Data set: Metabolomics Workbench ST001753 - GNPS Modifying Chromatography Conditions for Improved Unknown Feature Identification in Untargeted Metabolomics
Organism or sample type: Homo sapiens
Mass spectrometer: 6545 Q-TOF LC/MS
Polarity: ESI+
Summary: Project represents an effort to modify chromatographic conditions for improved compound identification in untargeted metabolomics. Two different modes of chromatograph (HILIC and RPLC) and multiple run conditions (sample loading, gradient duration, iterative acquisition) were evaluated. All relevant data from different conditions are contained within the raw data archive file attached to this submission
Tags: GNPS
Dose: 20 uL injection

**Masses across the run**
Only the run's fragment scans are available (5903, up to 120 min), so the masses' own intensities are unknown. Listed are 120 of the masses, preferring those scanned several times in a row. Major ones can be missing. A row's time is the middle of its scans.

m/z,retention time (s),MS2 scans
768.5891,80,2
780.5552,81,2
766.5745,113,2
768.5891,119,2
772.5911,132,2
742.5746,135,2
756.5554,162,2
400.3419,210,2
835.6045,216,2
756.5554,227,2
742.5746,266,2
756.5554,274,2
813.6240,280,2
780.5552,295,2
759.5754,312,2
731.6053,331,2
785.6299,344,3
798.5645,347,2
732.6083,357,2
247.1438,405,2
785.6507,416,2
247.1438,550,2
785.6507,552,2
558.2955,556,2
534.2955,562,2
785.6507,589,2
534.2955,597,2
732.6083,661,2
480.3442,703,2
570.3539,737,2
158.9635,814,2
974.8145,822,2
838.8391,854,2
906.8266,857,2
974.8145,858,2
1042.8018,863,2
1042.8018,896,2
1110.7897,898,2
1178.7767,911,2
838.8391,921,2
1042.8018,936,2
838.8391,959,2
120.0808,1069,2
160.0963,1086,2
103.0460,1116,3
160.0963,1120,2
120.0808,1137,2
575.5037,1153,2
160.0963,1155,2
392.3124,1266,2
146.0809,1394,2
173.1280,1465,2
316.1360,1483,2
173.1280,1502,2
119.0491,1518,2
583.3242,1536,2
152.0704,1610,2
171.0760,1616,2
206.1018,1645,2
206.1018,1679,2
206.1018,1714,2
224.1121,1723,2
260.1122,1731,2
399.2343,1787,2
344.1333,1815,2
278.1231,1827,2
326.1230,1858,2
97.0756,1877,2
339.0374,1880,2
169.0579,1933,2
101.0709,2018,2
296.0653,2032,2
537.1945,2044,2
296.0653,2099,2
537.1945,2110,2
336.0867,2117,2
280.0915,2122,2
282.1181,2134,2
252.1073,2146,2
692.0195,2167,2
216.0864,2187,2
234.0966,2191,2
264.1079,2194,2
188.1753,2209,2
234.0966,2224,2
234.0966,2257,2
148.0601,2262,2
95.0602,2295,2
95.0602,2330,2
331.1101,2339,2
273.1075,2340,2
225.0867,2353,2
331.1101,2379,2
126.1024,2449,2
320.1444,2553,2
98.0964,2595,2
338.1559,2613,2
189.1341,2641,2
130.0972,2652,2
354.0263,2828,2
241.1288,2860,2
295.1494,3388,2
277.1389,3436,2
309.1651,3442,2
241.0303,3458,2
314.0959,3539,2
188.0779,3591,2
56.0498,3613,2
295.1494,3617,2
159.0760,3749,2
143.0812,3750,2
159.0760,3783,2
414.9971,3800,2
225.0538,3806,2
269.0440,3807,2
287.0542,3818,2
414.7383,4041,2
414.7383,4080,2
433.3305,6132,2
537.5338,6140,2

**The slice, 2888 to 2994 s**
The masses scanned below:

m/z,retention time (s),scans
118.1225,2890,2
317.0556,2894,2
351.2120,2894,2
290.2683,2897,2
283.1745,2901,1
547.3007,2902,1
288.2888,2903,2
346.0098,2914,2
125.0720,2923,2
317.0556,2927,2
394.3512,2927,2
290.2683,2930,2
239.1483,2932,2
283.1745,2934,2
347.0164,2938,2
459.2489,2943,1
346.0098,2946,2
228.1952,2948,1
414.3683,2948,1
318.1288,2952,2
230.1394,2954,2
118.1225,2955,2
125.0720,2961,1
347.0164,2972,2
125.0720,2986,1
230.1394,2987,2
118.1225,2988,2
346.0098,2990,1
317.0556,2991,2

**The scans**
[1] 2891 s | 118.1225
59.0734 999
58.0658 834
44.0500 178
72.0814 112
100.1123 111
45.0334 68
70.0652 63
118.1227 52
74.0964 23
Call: [M+H]+ of C6H15NO, probably N,N-Diethylethanolamine, CCN(CC)CCO. Likely class: Organonitrogen compounds.
Ranked candidates for C6H15NO [M+H]+: 0.80 N,N-Diethylethanolamine, CCN(CC)CCO; 0.20 something else
Peak formulas, by exact mass: 44.0500 = C2H6N+; 45.0334 = C2H5O+; 58.0658 = C3H8N+; 70.0652 = C4H8N+; 72.0814 = C4H10N+; 100.1123 = C6H14N+; 118.1227 = C6H16NO+ precursor

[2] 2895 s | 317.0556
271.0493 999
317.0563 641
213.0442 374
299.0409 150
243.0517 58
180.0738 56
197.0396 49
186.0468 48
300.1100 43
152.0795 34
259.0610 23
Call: Neutral losses: CH2O2 to 271.0493. Ranked ion formulas (unconfirmed): C10H13N4O6S+ 0.16.

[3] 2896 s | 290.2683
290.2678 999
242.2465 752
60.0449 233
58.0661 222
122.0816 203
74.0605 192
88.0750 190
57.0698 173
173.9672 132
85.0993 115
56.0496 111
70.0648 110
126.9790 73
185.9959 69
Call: Tentatively N,N-bis(2-hydroxyethyl)dodecan-1-amine oxide, CCCCCCCCCCCC[N+]([O-])(CCO)CCO or a related isomer (C16H35NO3, [M+H]+).
Peak formulas, by exact mass: 56.0496 = C3H6N+; 57.0698 = C4H9+; 58.0661 = C3H8N+; 60.0449 = C2H6NO+; 70.0648 = C4H8N+; 74.0605 = C3H8NO+; 88.0750 = C4H10NO+; 122.0816 = C4H12NO3+; 242.2465 = C15H32NO+; 290.2678 = C16H36NO3+ precursor

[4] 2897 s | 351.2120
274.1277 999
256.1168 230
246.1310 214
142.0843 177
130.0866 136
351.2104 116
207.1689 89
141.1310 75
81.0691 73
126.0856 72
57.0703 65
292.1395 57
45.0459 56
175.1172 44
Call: By mass alone: 57.0703 C4H9+. Ranked ion formulas (unconfirmed): C15H31N2O7+ 0.17.

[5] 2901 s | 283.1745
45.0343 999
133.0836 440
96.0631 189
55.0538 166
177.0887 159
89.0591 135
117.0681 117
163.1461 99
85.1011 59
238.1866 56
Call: Tentatively Hexaethylene glycol, OCCOCCOCCOCCOCCOCCO (C12H26O7, [M+H]+). Likely class: Organooxygen compounds. This scan alone may not settle the call.
Ranked candidates for C12H26O7 [M+H]+: 0.66 Hexaethylene glycol, OCCOCCOCCOCCOCCOCCO; 0.34 something else
Peak formulas, by exact mass: 45.0343 = C2H5O+; 55.0538 = C4H7+; 85.1011 = C6H13+; 89.0591 = C4H9O2+

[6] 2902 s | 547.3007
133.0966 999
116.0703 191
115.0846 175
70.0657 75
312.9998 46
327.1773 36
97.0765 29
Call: By mass alone: 133.0966 C5H13N2O2+, 116.0703 C5H10NO2+, 70.0657 C4H8N+.

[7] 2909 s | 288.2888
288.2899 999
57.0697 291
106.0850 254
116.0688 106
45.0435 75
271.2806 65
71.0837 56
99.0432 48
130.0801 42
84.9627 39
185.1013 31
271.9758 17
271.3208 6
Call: Ion formula probably C17H38NO2+. This scan alone may not settle the call.

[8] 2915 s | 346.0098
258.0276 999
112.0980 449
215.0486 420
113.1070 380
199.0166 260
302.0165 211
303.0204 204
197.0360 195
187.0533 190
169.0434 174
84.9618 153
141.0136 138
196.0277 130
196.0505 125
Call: By mass alone: 113.1070 C6H13N2+.

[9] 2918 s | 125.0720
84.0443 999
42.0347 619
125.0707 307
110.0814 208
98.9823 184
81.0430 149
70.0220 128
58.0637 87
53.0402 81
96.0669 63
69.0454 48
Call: By mass alone: 84.0443 C4H6NO+, 42.0347 C2H4N+. Commonly read as 84.0443 (glutamate or glutamine fragment), though other structures fit.

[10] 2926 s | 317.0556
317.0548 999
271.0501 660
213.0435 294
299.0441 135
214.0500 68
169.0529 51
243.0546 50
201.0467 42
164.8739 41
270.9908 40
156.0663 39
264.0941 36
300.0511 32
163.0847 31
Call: Ion formula probably C13H12F3N2O2S+. This scan alone may not settle the call.
Ranked candidates for C13H11F3N2O2S [M+H]+: 0.22 CC(C(=O)O)c1ccc(Nc2nc(C(F)(F)F)cs2)cc1; 0.78 something else
Peak formulas, by exact mass: 271.0501 = C12H10F3N2S+; 299.0441 = C13H10F3N2OS+; 317.0548 = C13H12F3N2O2S+ precursor

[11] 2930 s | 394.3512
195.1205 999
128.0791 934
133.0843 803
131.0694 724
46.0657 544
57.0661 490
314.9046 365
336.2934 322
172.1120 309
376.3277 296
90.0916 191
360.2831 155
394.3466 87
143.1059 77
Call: By mass alone: 172.1120 C12H14N+, 90.0916 C4H12NO+, 46.0657 C2H8N+.

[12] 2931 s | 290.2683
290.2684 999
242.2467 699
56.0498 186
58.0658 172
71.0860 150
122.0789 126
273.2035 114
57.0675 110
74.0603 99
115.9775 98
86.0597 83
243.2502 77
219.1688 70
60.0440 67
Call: Tentatively N,N-bis(2-hydroxyethyl)dodecan-1-amine oxide, CCCCCCCCCCCC[N+]([O-])(CCO)CCO or a related isomer (C16H35NO3, [M+H]+).
Ranked candidates for C16H35NO3 [M+H]+: 0.29 N,N-bis(2-hydroxyethyl)dodecan-1-amine oxide, CCCCCCCCCCCC[N+]([O-])(CCO)CCO; 0.71 something else
Peak formulas, by exact mass: 56.0498 = C3H6N+; 58.0658 = C3H8N+; 60.0440 = C2H6NO+; 71.0860 = C5H11+; 74.0603 = C3H8NO+; 86.0597 = C4H8NO+; 242.2467 = C15H32NO+; 290.2684 = C16H36NO3+ precursor

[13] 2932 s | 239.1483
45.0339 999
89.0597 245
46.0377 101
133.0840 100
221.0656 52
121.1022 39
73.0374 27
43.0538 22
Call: [M+H]+ of C10H22O6; probably pentaethylene glycol, OCCOCCOCCOCCOCCO or a near isomer. Likely class: Organooxygen compounds.
Ranked candidates for C10H22O6 [M+H]+: 0.37 pentaethylene glycol, OCCOCCOCCOCCOCCO; 0.63 something else
Peak formulas, by exact mass: 45.0339 = C2H5O+; 89.0597 = C4H9O2+

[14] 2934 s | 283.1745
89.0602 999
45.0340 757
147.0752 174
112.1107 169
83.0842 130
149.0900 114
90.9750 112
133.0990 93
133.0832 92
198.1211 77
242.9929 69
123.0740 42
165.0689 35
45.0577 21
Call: Tentatively Hexaethylene glycol, OCCOCCOCCOCCOCCOCCO (C12H26O7, [M+H]+). This scan alone may not settle the call.
Ranked candidates for C12H26O7 [M+H]+: 0.66 Hexaethylene glycol, OCCOCCOCCOCCOCCOCCO; 0.34 something else
Peak formulas, by exact mass: 45.0340 = C2H5O+; 89.0602 = C4H9O2+

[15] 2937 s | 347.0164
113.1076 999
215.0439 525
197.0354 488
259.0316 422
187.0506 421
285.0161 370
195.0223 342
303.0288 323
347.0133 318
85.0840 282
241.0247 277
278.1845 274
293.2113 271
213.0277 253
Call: By mass alone: 113.1076 C6H13N2+.

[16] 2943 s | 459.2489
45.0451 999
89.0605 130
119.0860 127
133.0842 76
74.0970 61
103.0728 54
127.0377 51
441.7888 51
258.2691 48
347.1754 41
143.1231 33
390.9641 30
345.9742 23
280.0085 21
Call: By mass alone: 119.0860 C9H11+, 89.0605 C4H9O2+, 74.0970 C4H12N+.

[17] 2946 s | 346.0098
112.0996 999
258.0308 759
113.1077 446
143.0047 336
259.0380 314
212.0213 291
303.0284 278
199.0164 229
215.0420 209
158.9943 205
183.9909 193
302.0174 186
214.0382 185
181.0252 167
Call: By mass alone: 113.1077 C6H13N2+.

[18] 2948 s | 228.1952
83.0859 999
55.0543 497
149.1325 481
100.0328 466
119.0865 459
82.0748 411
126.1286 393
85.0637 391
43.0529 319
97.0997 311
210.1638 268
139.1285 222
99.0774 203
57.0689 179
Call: C13H26NO2+; most likely C13H25NO2 as [M+H]+. No structure assigned.
Peak formulas, by exact mass: 55.0543 = C4H7+; 57.0689 = C4H9+; 83.0859 = C6H11+; 85.0637 = C5H9O+; 119.0865 = C9H11+; 126.1286 = C8H16N+; 149.1325 = C11H17+

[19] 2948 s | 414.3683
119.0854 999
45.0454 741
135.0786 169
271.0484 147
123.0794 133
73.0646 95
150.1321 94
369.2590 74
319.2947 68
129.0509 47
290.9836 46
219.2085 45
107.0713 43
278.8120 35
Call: By mass alone: 119.0854 C9H11+. Ranked ion formulas (unconfirmed): C23H48N3O3+ 0.42.

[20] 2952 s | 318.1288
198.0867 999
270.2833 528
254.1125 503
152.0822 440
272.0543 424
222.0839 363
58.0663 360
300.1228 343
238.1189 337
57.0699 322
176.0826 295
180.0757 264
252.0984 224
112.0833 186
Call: C12H20N3O7+; most likely C12H19N3O7 as [M+H]+. No structure assigned. This scan alone may not settle the call.
Peak formulas, by exact mass: 57.0699 = C4H9+; 58.0663 = C3H8N+; 152.0822 = C7H10N3O+; 176.0826 = C9H10N3O+; 180.0757 = C8H10N3O2+; 198.0867 = C8H12N3O3+; 238.1189 = C11H16N3O3+; 252.0984 = C11H14N3O4+; 254.1125 = C11H16N3O4+

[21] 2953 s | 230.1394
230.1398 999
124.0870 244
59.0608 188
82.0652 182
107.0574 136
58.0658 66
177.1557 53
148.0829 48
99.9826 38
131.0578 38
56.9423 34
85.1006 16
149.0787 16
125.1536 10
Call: Composition C12H16N5+; not identified further. This scan alone may not settle the call.
Peak formulas, by exact mass: 58.0658 = C3H8N+; 59.0608 = C2H7N2+; 82.0652 = C5H8N+; 85.1006 = C6H13+; 124.0870 = C6H10N3+; 230.1398 = C12H16N5+ precursor

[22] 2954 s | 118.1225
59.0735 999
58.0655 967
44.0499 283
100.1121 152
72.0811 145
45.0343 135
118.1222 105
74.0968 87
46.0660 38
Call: [M+H]+ of C6H15NO, probably N,N-Diethylethanolamine, CCN(CC)CCO.
Ranked candidates for C6H15NO [M+H]+: 0.80 N,N-Diethylethanolamine, CCN(CC)CCO; 0.20 something else
Peak formulas, by exact mass: 44.0499 = C2H6N+; 45.0343 = C2H5O+; 58.0655 = C3H8N+; 72.0811 = C4H10N+; 74.0968 = C4H12N+; 100.1121 = C6H14N+; 118.1222 = C6H16NO+ precursor

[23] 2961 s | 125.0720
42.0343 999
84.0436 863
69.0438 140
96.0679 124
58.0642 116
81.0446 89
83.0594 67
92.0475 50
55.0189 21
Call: By mass alone: 81.0446 C4H5N2+, 69.0438 C3H5N2+, 58.0642 C3H8N+, 42.0343 C2H4N+.

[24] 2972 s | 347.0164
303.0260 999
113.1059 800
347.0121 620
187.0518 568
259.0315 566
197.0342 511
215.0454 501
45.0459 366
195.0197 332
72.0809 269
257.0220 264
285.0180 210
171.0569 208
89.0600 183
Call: Neutral losses: CO2 to 303.0260. By mass alone: 89.0600 C4H9O2+, 72.0809 C4H10N+. Commonly read as 89.0600 (polyethylene glycol unit), though other structures fit.

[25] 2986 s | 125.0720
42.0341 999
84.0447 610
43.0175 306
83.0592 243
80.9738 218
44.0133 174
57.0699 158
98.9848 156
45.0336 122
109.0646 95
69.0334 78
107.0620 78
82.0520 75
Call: By mass alone: 84.0447 C4H6NO+, 57.0699 C4H9+, 45.0336 C2H5O+, 43.0175 C2H3O+, 42.0341 C2H4N+. Commonly read as 84.0447 (glutamate or glutamine fragment), though other structures fit.

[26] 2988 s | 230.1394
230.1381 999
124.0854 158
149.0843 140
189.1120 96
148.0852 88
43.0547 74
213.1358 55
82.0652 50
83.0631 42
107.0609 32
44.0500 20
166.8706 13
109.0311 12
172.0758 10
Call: Composition C12H16N5+; not identified further. This scan alone may not settle the call.

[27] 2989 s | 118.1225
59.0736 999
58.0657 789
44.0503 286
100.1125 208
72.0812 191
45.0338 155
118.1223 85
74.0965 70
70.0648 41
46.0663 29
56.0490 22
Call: [M+H]+ of C6H15NO, probably N,N-Diethylethanolamine, CCN(CC)CCO.
Ranked candidates for C6H15NO [M+H]+: 0.80 N,N-Diethylethanolamine, CCN(CC)CCO; 0.20 something else
Peak formulas, by exact mass: 44.0503 = C2H6N+; 45.0338 = C2H5O+; 58.0657 = C3H8N+; 70.0648 = C4H8N+; 72.0812 = C4H10N+; 74.0965 = C4H12N+; 100.1125 = C6H14N+; 118.1223 = C6H16NO+ precursor

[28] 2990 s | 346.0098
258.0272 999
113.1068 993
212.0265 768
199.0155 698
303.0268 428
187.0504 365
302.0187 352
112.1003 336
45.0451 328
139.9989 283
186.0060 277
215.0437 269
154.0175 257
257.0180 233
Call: Neutral losses: CO2 to 302.0187. By mass alone: 113.1068 C6H13N2+.

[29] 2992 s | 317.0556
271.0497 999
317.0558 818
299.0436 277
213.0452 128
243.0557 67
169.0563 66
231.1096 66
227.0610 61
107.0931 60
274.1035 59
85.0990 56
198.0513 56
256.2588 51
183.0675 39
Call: Neutral losses: CH2O2 to 271.0497. Ranked ion formulas (unconfirmed): C10H13N4O6S+ 0.15.

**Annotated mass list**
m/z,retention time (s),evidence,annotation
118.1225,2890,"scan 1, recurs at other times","likely N,N-Diethylethanolamine, C6H15NO [M+H]+, usually a lab contaminant (perhaps background, or a peak's tail)"
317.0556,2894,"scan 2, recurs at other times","unassigned (perhaps background, or a peak's tail)"
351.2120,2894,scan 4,unassigned
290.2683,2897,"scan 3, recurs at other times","tentatively N,N-bis(2-hydroxyethyl)dodecan-1-amine oxide or an isomer, C16H35NO3 [M+H]+, usually a lab contaminant (perhaps background, or a peak's tail)"
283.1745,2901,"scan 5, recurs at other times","tentatively Hexaethylene glycol, C12H26O7 [M+H]+, usually a lab contaminant (perhaps background, or a peak's tail)"
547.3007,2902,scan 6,unassigned
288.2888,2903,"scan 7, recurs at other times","tentatively C17H38NO2+ (perhaps background, or a peak's tail)"
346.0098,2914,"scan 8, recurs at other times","unassigned (perhaps background, or a peak's tail)"
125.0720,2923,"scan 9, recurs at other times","unassigned (perhaps background, or a peak's tail)"
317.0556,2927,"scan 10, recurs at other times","tentatively C13H12F3N2O2S+ (perhaps background, or a peak's tail)"
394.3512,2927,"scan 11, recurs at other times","unassigned (perhaps background, or a peak's tail)"
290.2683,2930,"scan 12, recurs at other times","tentatively N,N-bis(2-hydroxyethyl)dodecan-1-amine oxide or an isomer, C16H35NO3 [M+H]+, usually a lab contaminant (perhaps background, or a peak's tail)"
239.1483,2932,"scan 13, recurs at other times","likely pentaethylene glycol or an isomer, C10H22O6 [M+H]+, usually a lab contaminant (perhaps background, or a peak's tail)"
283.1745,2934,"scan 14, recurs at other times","tentatively Hexaethylene glycol, C12H26O7 [M+H]+, usually a lab contaminant (perhaps background, or a peak's tail)"
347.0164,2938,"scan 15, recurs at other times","unassigned (perhaps background, or a peak's tail)"
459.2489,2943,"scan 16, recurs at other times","unassigned (perhaps background, or a peak's tail)"
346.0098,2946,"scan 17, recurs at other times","unassigned (perhaps background, or a peak's tail)"
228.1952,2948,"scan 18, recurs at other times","probably C13H25NO2 [M+H]+ (perhaps background, or a peak's tail)"
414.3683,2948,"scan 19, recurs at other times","unassigned (perhaps background, or a peak's tail)"
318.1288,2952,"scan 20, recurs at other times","probably C12H19N3O7 [M+H]+ (perhaps background, or a peak's tail)"
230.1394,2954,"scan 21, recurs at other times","probably C12H16N5+ (perhaps background, or a peak's tail)"
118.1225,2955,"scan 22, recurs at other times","likely N,N-Diethylethanolamine, C6H15NO [M+H]+, usually a lab contaminant (perhaps background, or a peak's tail)"
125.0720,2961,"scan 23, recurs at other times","unassigned (perhaps background, or a peak's tail)"
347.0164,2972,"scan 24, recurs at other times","unassigned (perhaps background, or a peak's tail)"
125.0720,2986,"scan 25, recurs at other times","unassigned (perhaps background, or a peak's tail)"
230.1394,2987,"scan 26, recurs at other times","probably C12H16N5+ (perhaps background, or a peak's tail)"
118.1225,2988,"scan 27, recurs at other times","likely N,N-Diethylethanolamine, C6H15NO [M+H]+, usually a lab contaminant (perhaps background, or a peak's tail)"
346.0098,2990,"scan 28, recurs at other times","unassigned (perhaps background, or a peak's tail)"
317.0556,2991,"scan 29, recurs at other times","unassigned (perhaps background, or a peak's tail)"